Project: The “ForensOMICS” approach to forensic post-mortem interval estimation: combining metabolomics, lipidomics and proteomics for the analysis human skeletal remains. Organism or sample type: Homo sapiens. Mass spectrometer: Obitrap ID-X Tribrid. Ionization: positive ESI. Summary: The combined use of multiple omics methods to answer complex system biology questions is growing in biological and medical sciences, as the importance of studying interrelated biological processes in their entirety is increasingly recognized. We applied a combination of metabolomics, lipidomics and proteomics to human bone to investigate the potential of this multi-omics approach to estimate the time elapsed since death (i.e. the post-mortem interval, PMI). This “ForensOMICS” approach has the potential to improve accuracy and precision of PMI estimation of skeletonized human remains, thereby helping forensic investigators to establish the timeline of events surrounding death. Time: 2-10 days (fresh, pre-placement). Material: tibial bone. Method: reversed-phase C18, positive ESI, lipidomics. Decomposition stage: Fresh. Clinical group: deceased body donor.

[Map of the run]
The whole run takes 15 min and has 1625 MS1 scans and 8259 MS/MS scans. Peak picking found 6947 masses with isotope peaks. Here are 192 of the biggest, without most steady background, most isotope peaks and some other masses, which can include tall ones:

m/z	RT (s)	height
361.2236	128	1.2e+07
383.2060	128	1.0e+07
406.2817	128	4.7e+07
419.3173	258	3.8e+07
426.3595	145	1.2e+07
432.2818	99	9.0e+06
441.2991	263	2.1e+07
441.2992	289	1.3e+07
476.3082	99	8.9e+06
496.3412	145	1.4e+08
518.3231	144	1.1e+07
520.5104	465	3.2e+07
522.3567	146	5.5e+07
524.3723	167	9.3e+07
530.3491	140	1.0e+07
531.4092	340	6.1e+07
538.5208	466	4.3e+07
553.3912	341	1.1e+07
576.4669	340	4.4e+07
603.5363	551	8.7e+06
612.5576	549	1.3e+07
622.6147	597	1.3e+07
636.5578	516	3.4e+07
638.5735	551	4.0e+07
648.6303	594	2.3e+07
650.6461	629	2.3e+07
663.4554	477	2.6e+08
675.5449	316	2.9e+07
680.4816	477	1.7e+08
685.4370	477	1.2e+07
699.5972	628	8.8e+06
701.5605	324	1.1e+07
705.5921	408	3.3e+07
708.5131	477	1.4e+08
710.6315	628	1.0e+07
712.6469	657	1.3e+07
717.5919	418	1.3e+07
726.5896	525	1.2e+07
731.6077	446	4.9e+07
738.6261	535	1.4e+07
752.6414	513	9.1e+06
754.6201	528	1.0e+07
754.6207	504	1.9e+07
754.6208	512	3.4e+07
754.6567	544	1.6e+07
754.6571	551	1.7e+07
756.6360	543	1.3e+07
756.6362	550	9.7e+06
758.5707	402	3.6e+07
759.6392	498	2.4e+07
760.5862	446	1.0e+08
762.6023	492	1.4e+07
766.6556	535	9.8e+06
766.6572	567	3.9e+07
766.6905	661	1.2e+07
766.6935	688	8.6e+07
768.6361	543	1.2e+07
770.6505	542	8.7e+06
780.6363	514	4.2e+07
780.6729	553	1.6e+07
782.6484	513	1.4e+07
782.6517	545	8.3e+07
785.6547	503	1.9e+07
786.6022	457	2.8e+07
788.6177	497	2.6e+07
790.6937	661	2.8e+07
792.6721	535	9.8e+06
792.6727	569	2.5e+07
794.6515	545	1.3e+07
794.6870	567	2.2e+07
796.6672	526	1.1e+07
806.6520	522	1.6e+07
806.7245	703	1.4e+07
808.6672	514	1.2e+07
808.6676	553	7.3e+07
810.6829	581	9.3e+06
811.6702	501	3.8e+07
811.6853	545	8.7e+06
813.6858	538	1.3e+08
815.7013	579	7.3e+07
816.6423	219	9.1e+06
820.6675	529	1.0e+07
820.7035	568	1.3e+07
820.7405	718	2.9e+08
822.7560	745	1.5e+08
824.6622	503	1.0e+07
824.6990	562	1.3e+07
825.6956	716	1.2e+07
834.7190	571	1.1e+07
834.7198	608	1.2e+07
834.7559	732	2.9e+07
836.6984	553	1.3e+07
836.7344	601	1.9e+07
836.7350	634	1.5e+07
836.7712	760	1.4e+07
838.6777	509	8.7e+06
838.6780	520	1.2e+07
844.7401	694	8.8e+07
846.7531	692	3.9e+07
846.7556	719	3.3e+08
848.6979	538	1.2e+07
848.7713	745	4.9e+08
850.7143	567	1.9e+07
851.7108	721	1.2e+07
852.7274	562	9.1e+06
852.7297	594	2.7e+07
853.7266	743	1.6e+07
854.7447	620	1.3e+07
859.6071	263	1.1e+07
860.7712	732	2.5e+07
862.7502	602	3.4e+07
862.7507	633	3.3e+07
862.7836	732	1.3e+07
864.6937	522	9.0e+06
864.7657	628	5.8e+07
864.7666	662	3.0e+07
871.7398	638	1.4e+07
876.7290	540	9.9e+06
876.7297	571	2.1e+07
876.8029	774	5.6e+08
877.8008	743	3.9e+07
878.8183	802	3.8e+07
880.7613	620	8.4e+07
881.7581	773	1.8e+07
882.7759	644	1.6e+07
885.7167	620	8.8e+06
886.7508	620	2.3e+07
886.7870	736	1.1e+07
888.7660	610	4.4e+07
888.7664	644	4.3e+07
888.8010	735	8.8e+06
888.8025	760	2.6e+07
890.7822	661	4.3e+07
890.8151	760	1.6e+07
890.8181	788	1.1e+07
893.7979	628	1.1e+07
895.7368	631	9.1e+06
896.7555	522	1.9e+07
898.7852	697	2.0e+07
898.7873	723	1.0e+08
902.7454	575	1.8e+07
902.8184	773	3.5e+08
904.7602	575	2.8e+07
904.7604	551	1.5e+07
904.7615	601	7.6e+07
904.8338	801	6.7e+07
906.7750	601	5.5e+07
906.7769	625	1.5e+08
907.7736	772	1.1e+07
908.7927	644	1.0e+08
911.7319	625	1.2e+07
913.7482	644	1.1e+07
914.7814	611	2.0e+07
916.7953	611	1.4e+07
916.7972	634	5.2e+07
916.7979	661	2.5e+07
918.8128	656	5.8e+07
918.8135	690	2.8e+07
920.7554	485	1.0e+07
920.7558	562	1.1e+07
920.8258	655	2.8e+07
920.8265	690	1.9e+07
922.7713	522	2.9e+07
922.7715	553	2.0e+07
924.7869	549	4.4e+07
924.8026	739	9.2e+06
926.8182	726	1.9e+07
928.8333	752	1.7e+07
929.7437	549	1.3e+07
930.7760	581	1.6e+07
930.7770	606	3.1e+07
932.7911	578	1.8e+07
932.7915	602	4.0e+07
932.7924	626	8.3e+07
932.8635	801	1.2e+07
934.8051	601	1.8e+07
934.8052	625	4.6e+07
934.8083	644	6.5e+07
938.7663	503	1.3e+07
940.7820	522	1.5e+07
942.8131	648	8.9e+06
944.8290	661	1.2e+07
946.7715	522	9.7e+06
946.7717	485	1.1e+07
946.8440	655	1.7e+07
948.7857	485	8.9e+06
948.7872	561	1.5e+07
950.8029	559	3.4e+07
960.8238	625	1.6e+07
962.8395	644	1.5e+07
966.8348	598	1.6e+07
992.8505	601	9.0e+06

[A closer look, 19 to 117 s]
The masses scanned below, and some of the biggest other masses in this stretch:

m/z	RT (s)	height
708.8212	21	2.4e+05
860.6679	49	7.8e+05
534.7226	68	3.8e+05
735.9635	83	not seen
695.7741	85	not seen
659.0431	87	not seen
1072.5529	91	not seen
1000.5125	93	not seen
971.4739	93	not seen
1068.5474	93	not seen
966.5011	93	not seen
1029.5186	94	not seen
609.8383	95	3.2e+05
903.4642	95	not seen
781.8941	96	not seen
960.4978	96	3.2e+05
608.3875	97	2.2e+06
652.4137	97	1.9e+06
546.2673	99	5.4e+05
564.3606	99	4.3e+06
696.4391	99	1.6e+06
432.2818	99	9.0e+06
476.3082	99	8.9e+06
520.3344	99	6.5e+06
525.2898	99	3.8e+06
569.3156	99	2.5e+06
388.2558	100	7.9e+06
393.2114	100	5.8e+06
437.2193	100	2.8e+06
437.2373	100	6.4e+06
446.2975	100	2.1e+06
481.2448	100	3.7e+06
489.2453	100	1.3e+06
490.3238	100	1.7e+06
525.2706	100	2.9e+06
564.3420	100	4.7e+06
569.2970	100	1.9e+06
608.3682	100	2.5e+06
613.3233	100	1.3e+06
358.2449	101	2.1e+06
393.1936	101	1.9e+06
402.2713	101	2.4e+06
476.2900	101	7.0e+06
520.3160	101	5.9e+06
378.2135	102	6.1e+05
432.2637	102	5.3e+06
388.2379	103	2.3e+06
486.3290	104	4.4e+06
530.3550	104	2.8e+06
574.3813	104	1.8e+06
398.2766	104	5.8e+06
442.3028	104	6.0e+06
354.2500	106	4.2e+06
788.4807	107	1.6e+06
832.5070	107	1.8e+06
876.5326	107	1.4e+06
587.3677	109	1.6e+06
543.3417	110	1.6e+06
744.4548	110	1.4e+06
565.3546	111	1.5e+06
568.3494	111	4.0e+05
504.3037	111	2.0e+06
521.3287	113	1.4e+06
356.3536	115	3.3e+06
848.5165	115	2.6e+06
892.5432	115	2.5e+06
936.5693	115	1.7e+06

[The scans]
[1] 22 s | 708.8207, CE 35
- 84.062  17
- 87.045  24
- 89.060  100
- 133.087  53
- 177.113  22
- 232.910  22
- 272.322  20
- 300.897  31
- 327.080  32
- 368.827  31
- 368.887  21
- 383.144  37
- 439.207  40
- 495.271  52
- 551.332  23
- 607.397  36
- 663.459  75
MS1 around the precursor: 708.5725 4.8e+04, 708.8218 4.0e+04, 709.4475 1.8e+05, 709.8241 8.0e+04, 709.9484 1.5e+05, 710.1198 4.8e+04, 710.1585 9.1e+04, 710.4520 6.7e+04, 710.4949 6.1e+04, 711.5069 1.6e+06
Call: By mass alone: 89.060 C4H9O2+, 87.045 C4H7O2+. The spectrum may be mixed.

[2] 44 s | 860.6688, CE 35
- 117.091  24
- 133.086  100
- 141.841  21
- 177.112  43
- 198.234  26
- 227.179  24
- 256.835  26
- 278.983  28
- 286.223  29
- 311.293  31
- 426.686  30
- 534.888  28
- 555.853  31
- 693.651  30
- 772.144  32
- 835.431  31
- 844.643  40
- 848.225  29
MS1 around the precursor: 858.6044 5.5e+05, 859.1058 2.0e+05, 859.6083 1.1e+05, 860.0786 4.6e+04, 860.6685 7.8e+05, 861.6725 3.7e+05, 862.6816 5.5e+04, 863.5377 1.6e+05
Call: By mass alone: 117.091 C6H13O2+.

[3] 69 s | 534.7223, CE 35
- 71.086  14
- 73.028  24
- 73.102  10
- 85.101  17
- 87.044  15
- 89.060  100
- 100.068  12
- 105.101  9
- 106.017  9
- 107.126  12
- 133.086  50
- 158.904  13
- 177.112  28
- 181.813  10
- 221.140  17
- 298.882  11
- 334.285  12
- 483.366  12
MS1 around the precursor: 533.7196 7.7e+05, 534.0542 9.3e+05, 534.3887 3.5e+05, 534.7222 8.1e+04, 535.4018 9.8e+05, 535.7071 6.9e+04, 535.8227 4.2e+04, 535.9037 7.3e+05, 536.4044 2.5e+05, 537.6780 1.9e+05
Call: By mass alone: 89.060 C4H9O2+, 87.044 C4H7O2+, 85.101 C6H13+, 73.028 C3H5O2+, 71.086 C5H11+. The spectrum may be mixed.

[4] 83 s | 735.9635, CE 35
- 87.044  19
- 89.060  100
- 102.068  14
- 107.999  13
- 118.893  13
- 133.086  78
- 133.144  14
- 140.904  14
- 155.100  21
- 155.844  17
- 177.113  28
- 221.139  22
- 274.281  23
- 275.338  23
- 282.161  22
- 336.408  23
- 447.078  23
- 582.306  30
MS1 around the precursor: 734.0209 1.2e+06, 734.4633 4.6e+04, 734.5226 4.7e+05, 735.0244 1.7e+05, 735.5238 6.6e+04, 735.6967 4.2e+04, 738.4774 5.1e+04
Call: By mass alone: 89.060 C4H9O2+, 87.044 C4H7O2+.

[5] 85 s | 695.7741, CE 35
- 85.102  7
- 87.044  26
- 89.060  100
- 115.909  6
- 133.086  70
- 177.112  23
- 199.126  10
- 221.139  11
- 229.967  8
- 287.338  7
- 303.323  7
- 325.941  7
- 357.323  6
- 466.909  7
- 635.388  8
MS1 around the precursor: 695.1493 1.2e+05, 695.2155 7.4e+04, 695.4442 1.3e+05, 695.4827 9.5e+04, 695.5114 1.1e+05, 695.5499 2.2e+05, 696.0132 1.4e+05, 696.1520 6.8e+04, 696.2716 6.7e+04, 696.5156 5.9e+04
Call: By mass alone: 89.060 C4H9O2+, 87.044 C4H7O2+, 85.102 C6H13+.

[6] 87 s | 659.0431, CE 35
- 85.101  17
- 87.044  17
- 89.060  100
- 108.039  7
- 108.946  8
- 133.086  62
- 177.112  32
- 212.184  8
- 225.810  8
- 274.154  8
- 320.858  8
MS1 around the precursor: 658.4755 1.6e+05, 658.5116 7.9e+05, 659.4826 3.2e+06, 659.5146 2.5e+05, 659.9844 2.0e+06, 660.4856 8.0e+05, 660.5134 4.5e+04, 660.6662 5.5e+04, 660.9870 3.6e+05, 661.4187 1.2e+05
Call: By mass alone: 89.060 C4H9O2+, 87.044 C4H7O2+, 85.101 C6H13+.

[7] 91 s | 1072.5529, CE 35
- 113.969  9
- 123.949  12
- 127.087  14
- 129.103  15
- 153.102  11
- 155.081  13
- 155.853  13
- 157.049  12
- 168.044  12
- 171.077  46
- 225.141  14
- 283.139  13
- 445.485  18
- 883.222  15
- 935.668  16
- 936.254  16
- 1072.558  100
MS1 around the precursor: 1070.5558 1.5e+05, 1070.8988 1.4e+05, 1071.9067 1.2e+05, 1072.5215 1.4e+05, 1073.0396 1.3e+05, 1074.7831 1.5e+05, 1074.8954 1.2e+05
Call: By mass alone: 171.077 C7H11N2O3+, 155.081 C7H11N2O2+, 129.103 C6H13N2O+, 127.087 C6H11N2O+.

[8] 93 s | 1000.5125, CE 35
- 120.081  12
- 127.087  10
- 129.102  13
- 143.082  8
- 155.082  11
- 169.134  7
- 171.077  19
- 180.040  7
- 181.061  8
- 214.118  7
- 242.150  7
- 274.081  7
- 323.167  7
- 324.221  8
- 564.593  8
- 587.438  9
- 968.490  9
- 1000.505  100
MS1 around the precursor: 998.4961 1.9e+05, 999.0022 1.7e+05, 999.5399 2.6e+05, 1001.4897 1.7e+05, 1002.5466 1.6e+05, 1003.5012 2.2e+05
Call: By mass alone: 171.077 C7H11N2O3+, 169.134 C9H17N2O+, 155.082 C7H11N2O2+, 143.082 C6H11N2O2+, 129.102 C6H13N2O+, 127.087 C6H11N2O+, 120.081 C8H10N+.

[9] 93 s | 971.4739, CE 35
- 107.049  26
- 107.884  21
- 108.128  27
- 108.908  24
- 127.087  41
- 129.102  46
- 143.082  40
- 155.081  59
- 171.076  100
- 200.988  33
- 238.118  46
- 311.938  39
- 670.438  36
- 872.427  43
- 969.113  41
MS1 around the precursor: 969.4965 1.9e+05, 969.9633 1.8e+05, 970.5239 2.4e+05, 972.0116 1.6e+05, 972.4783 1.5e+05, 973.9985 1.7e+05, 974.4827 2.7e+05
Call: By mass alone: 171.076 C7H11N2O3+, 155.081 C7H11N2O2+, 143.082 C6H11N2O2+, 129.102 C6H13N2O+, 127.087 C6H11N2O+, 107.049 C7H7O+.

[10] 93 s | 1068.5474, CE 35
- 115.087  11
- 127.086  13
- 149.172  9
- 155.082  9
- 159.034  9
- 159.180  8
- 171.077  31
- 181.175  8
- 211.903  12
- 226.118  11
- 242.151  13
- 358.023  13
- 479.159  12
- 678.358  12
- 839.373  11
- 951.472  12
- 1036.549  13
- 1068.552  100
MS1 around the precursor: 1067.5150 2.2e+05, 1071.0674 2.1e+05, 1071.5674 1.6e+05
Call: By mass alone: 171.077 C7H11N2O3+, 155.082 C7H11N2O2+, 127.086 C6H11N2O+, 115.087 C5H11N2O+.

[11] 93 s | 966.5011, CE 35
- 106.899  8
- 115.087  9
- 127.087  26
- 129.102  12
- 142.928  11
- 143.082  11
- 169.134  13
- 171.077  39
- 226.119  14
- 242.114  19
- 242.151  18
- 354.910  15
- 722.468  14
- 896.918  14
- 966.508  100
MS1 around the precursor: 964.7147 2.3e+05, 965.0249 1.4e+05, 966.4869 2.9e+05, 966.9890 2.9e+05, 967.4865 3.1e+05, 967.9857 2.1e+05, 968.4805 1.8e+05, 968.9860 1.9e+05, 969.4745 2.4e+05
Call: By mass alone: 171.077 C7H11N2O3+, 169.134 C9H17N2O+, 143.082 C6H11N2O2+, 129.102 C6H13N2O+, 127.087 C6H11N2O+, 115.087 C5H11N2O+.

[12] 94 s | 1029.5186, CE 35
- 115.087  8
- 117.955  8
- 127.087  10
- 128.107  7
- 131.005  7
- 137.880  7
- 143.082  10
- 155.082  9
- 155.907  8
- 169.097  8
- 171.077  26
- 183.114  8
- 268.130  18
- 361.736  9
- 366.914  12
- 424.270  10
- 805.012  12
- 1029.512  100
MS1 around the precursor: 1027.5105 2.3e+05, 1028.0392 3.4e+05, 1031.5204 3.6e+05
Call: By mass alone: 171.077 C7H11N2O3+, 155.082 C7H11N2O2+, 143.082 C6H11N2O2+, 128.107 C7H14NO+, 127.087 C6H11N2O+, 115.087 C5H11N2O+.

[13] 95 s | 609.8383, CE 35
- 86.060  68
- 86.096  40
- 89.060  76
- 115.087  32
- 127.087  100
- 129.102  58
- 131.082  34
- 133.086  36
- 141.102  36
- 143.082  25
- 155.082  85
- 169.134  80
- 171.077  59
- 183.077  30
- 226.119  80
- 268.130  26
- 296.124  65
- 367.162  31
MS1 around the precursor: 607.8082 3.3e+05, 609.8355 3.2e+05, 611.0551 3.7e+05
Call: By mass alone: 171.077 C7H11N2O3+, 169.134 C9H17N2O+, 155.082 C7H11N2O2+, 143.082 C6H11N2O2+, 141.102 C7H13N2O+, 131.082 C5H11N2O2+, 129.102 C6H13N2O+, 127.087 C6H11N2O+, 115.087 C5H11N2O+, 89.060 C4H9O2+, 86.096 C5H12N+, 86.060 C4H8NO+.

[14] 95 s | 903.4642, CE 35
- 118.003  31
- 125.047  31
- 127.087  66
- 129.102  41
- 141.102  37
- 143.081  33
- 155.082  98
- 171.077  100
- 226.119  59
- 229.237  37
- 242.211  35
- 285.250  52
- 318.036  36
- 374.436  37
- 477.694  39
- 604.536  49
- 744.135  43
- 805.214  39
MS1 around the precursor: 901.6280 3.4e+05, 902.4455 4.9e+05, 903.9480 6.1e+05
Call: By mass alone: 171.077 C7H11N2O3+, 155.082 C7H11N2O2+, 143.081 C6H11N2O2+, 141.102 C7H13N2O+, 129.102 C6H13N2O+, 127.087 C6H11N2O+.

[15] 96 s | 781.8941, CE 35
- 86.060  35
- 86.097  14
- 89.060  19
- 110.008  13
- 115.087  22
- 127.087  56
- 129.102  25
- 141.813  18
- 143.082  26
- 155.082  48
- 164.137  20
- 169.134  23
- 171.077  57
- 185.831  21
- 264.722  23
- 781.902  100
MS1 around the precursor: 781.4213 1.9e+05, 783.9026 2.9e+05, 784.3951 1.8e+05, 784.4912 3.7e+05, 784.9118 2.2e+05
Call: By mass alone: 171.077 C7H11N2O3+, 169.134 C9H17N2O+, 155.082 C7H11N2O2+, 143.082 C6H11N2O2+, 129.102 C6H13N2O+, 127.087 C6H11N2O+, 115.087 C5H11N2O+, 89.060 C4H9O2+, 86.097 C5H12N+, 86.060 C4H8NO+.

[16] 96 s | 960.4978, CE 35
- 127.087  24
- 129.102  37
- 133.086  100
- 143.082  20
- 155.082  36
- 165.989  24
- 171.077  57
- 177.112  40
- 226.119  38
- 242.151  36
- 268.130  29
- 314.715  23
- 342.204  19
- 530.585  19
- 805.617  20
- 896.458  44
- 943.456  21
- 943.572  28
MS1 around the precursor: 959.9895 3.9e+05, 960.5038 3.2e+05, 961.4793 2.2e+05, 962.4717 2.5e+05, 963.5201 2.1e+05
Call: By mass alone: 171.077 C7H11N2O3+, 155.082 C7H11N2O2+, 143.082 C6H11N2O2+, 129.102 C6H13N2O+, 127.087 C6H11N2O+. The spectrum may be mixed.

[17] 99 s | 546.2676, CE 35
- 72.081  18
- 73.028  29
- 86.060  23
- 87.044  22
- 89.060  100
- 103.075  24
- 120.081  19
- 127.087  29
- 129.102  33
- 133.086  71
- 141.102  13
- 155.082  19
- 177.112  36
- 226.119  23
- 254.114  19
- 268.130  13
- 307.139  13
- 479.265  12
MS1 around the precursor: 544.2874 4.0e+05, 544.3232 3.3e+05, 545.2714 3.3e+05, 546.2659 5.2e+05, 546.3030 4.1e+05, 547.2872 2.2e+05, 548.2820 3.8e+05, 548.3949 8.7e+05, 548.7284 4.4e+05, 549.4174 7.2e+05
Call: By mass alone: 155.082 C7H11N2O2+, 141.102 C7H13N2O+, 129.102 C6H13N2O+, 127.087 C6H11N2O+, 120.081 C8H10N+, 103.075 C5H11O2+, 89.060 C4H9O2+, 87.044 C4H7O2+, 86.060 C4H8NO+, 73.028 C3H5O2+, 72.081 C4H10N+.

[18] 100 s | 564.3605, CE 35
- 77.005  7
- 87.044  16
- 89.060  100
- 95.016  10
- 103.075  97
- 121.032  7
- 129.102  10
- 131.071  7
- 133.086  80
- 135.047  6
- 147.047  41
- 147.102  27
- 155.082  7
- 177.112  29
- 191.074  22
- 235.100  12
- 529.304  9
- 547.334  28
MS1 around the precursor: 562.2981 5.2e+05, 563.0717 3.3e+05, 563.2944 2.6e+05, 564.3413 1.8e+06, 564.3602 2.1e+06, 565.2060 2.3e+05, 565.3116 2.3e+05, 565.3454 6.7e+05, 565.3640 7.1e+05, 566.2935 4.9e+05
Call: The ion is C24H54NO13+.
Fragment ions: 547.334 = C24H51O13+ (NH3 lost) | 235.100 = C16H13NO+• | 191.074 = C14H9N+• | 147.102 = C7H15O3+ | 131.071 = C6H11O3+ | 103.075 = C5H11O2+ | 89.060 = C4H9O2+ | 87.044 = C4H7O2+

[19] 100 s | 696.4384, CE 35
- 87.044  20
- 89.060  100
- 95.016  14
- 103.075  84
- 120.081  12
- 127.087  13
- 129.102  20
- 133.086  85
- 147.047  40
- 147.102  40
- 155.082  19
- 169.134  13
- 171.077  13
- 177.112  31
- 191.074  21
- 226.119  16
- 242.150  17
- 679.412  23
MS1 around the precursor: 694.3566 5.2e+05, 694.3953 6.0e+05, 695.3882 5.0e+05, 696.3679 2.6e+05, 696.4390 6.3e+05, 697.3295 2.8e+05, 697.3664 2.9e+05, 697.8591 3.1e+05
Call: The ion is C30H66NO16+. Likely class: Organooxygen compounds.
Fragment ions: 679.412 = C30H63O16+ (NH3 lost) | 191.074 = C14H9N+• | 147.102 = C7H15O3+ | 103.075 = C5H11O2+ | 89.060 = C4H9O2+ | 87.044 = C4H7O2+

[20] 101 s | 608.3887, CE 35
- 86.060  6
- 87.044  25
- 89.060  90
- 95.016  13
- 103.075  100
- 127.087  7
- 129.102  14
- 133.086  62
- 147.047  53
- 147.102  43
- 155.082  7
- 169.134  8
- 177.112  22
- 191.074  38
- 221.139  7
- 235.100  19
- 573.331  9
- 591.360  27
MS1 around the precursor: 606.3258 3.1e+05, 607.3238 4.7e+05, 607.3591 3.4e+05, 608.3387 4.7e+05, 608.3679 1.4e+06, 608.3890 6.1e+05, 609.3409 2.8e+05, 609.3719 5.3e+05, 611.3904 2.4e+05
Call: The ion is C26H58NO14+.
Fragment ions: 591.360 = C26H55O14+ (NH3 lost) | 235.100 = C16H13NO+• | 221.139 = C10H21O5+ | 191.074 = C14H9N+• | 147.102 = C7H15O3+ | 103.075 = C5H11O2+ | 89.060 = C4H9O2+ | 87.044 = C4H7O2+

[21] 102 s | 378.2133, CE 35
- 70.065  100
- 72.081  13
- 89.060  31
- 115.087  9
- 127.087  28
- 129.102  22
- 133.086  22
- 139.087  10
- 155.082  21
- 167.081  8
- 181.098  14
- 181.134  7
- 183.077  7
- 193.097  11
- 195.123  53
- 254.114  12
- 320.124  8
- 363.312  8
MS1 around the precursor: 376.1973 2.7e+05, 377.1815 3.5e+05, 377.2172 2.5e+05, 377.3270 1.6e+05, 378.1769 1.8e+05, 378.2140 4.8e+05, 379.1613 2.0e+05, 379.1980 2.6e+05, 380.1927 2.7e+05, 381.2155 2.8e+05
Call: By mass alone: 155.082 C7H11N2O2+, 139.087 C7H11N2O+, 129.102 C6H13N2O+, 127.087 C6H11N2O+, 115.087 C5H11N2O+, 89.060 C4H9O2+, 72.081 C4H10N+, 70.065 C4H8N+.

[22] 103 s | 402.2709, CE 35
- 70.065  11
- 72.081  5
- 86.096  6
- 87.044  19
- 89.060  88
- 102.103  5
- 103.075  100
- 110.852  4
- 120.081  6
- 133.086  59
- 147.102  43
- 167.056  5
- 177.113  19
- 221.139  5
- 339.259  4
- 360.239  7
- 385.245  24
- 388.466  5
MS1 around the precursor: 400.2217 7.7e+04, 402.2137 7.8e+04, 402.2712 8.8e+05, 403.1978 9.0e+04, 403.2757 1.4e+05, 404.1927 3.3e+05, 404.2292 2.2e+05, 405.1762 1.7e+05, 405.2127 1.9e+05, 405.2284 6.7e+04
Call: Ion C17H40NO9+, likely [M+NH4]+ of C17H36O9; structure open. Likely class: Organooxygen compounds.
Fragment ions: 385.245 = C17H37O9+ (NH3 lost) | 221.139 = C10H21O5+ | 147.102 = C7H15O3+ | 103.075 = C5H11O2+ | 89.060 = C4H9O2+ | 87.044 = C4H7O2+

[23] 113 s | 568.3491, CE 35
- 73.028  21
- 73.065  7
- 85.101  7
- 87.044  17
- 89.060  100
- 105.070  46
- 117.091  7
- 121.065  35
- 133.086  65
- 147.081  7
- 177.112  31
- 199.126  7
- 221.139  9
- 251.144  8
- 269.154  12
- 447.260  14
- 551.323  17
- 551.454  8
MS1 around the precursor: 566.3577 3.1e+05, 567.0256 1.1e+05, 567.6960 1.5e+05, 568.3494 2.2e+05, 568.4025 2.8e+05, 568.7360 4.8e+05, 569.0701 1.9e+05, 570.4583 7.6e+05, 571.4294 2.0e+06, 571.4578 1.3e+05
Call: Ion C30H50NO9+, likely [M+NH4]+ of C30H46O9; structure open.
Fragment ions: 551.323 = C30H47O9+ (NH3 lost) | 447.260 = C22H39O9+ | 269.154 = C18H21O2+ | 251.144 = C18H19O+ | 221.139 = C10H21O5+ | 147.081 = C10H11O+ | 121.065 = C8H9O+ | 117.091 = C6H13O2+ | 105.070 = C8H9+ | 89.060 = C4H9O2+ | 87.044 = C4H7O2+ | 85.101 = C6H13+ | 73.065 = C4H9O+ | 73.028 = C3H5O2+
Ranked candidates for C30H46O9 [M+NH4]+: CC(c1ccccc1)c1ccc(OCCOCCOCCOCCOCCOCCOCCOCCO)cc1 (in silico) 0.17 | none of these 0.83

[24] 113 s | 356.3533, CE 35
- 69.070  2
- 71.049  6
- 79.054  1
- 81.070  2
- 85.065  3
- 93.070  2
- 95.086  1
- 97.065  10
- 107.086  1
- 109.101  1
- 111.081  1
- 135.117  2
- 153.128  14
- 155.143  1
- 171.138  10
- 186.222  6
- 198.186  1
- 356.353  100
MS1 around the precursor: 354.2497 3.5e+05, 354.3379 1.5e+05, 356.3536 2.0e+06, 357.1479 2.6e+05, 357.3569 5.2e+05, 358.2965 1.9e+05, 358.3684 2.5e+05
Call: Tentative composition C22H46NO2+. Another ion of the same compound would help confirm this.
Fragment ions: 356.353 = C22H46NO2+ precursor | 198.186 = C12H24NO+ | 186.222 = C12H28N+ | 171.138 = C10H19O2+ | 155.143 = C10H19O+ | 153.128 = C10H17O+ | 135.117 = C10H15+ | 111.081 = C7H11O+ | 109.101 = C8H13+ | 107.086 = C8H11+ | 97.065 = C6H9O+ | 95.086 = C7H11+ | 93.070 = C7H9+ | 85.065 = C5H9O+ | 81.070 = C6H9+ | 79.054 = C6H7+ | 71.049 = C4H7O+ | 69.070 = C5H9+

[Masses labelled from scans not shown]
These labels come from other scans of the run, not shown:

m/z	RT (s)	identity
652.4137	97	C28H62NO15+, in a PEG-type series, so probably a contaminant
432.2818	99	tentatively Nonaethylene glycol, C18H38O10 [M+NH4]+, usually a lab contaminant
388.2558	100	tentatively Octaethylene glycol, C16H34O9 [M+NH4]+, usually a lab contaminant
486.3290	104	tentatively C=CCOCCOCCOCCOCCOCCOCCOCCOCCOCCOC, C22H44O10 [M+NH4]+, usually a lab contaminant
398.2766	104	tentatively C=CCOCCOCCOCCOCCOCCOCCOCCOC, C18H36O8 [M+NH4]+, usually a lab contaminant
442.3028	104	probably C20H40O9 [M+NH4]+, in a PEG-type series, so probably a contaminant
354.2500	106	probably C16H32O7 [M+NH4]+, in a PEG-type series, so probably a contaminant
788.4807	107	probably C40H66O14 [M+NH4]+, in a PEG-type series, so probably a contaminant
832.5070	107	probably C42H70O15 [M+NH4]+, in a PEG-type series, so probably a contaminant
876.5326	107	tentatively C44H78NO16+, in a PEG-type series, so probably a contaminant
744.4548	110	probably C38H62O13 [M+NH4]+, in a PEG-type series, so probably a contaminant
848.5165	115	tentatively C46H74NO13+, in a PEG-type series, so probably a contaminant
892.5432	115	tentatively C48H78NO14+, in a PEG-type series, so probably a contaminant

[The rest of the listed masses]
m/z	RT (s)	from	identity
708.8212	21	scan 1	unassigned
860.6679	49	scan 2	unassigned
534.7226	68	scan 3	unassigned
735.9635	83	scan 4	unassigned
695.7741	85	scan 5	unassigned
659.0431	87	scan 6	unassigned
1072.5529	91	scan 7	unassigned
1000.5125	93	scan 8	unassigned
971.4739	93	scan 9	unassigned
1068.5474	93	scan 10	unassigned
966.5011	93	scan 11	unassigned
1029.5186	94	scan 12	unassigned
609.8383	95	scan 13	unassigned
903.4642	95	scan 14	unassigned
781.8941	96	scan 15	unassigned
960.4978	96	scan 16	unassigned
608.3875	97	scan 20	C26H58NO14+, in a PEG-type series, so probably a contaminant
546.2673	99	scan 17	unassigned
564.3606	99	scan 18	C24H54NO13+, in a PEG-type series, so probably a contaminant
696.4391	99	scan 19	C30H66NO16+, in a PEG-type series, so probably a contaminant
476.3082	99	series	probably an ethoxylated polymer, one of a series 44.026 Da apart in neutral mass
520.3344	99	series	probably an ethoxylated polymer, one of a series 44.026 Da apart in neutral mass
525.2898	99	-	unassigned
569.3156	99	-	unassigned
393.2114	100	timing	probably [M+Na]+ of the molecule that gives 388.2558 (tentatively Octaethylene glycol), usually a lab contaminant
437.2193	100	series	probably an ethoxylated polymer, one of a series 44.026 Da apart in neutral mass
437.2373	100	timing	probably [M+Na]+ of the molecule that gives 432.2818 (tentatively Nonaethylene glycol), usually a lab contaminant
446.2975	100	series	probably an ethoxylated polymer, one of a series 44.026 Da apart in neutral mass
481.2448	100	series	probably an ethoxylated polymer, one of a series 44.026 Da apart in neutral mass
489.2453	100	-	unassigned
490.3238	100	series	probably an ethoxylated polymer, one of a series 44.026 Da apart in neutral mass
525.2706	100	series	probably an ethoxylated polymer, one of a series 44.026 Da apart in neutral mass
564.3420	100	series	probably an ethoxylated polymer, one of a series 44.026 Da apart in neutral mass
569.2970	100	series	probably an ethoxylated polymer, one of a series 44.026 Da apart in neutral mass
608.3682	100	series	probably an ethoxylated polymer, one of a series 44.026 Da apart in neutral mass
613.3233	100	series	probably an ethoxylated polymer, one of a series 44.026 Da apart in neutral mass
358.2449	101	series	probably an ethoxylated polymer, one of a series 44.026 Da apart in neutral mass
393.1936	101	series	probably an ethoxylated polymer, one of a series 44.026 Da apart in neutral mass
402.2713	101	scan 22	probably C17H36O9 [M+NH4]+, in a PEG-type series, so probably a contaminant
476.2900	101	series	probably an ethoxylated polymer, one of a series 44.026 Da apart in neutral mass
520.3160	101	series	probably an ethoxylated polymer, one of a series 44.026 Da apart in neutral mass
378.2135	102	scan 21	unassigned
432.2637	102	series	probably an ethoxylated polymer, one of a series 44.026 Da apart in neutral mass
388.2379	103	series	probably an ethoxylated polymer, one of a series 44.026 Da apart in neutral mass
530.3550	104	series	probably an ethoxylated polymer, one of a series 44.026 Da apart in neutral mass
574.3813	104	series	probably an ethoxylated polymer, one of a series 44.026 Da apart in neutral mass
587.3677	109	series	probably an ethoxylated polymer, one of a series 44.026 Da apart in neutral mass
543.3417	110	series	probably an ethoxylated polymer, one of a series 44.026 Da apart in neutral mass
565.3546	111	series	probably an ethoxylated polymer, one of a series 44.026 Da apart in neutral mass
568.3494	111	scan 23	probably C30H46O9 [M+NH4]+
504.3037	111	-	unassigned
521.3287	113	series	probably an ethoxylated polymer, one of a series 44.026 Da apart in neutral mass
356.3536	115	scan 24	tentatively C22H46NO2+
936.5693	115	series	probably an ethoxylated polymer, one of a series 44.026 Da apart in neutral mass

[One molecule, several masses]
- At 99 s, 2 masses probably come from one molecule, tentatively Nonaethylene glycol (C18H38O10), usually a lab contaminant: 432.2818 [M+NH4]+ and 437.2373 [M+Na]+.
- At 100 s, 2 masses probably come from one molecule, tentatively Octaethylene glycol (C16H34O9), usually a lab contaminant: 388.2558 [M+NH4]+ and 393.2114 [M+Na]+.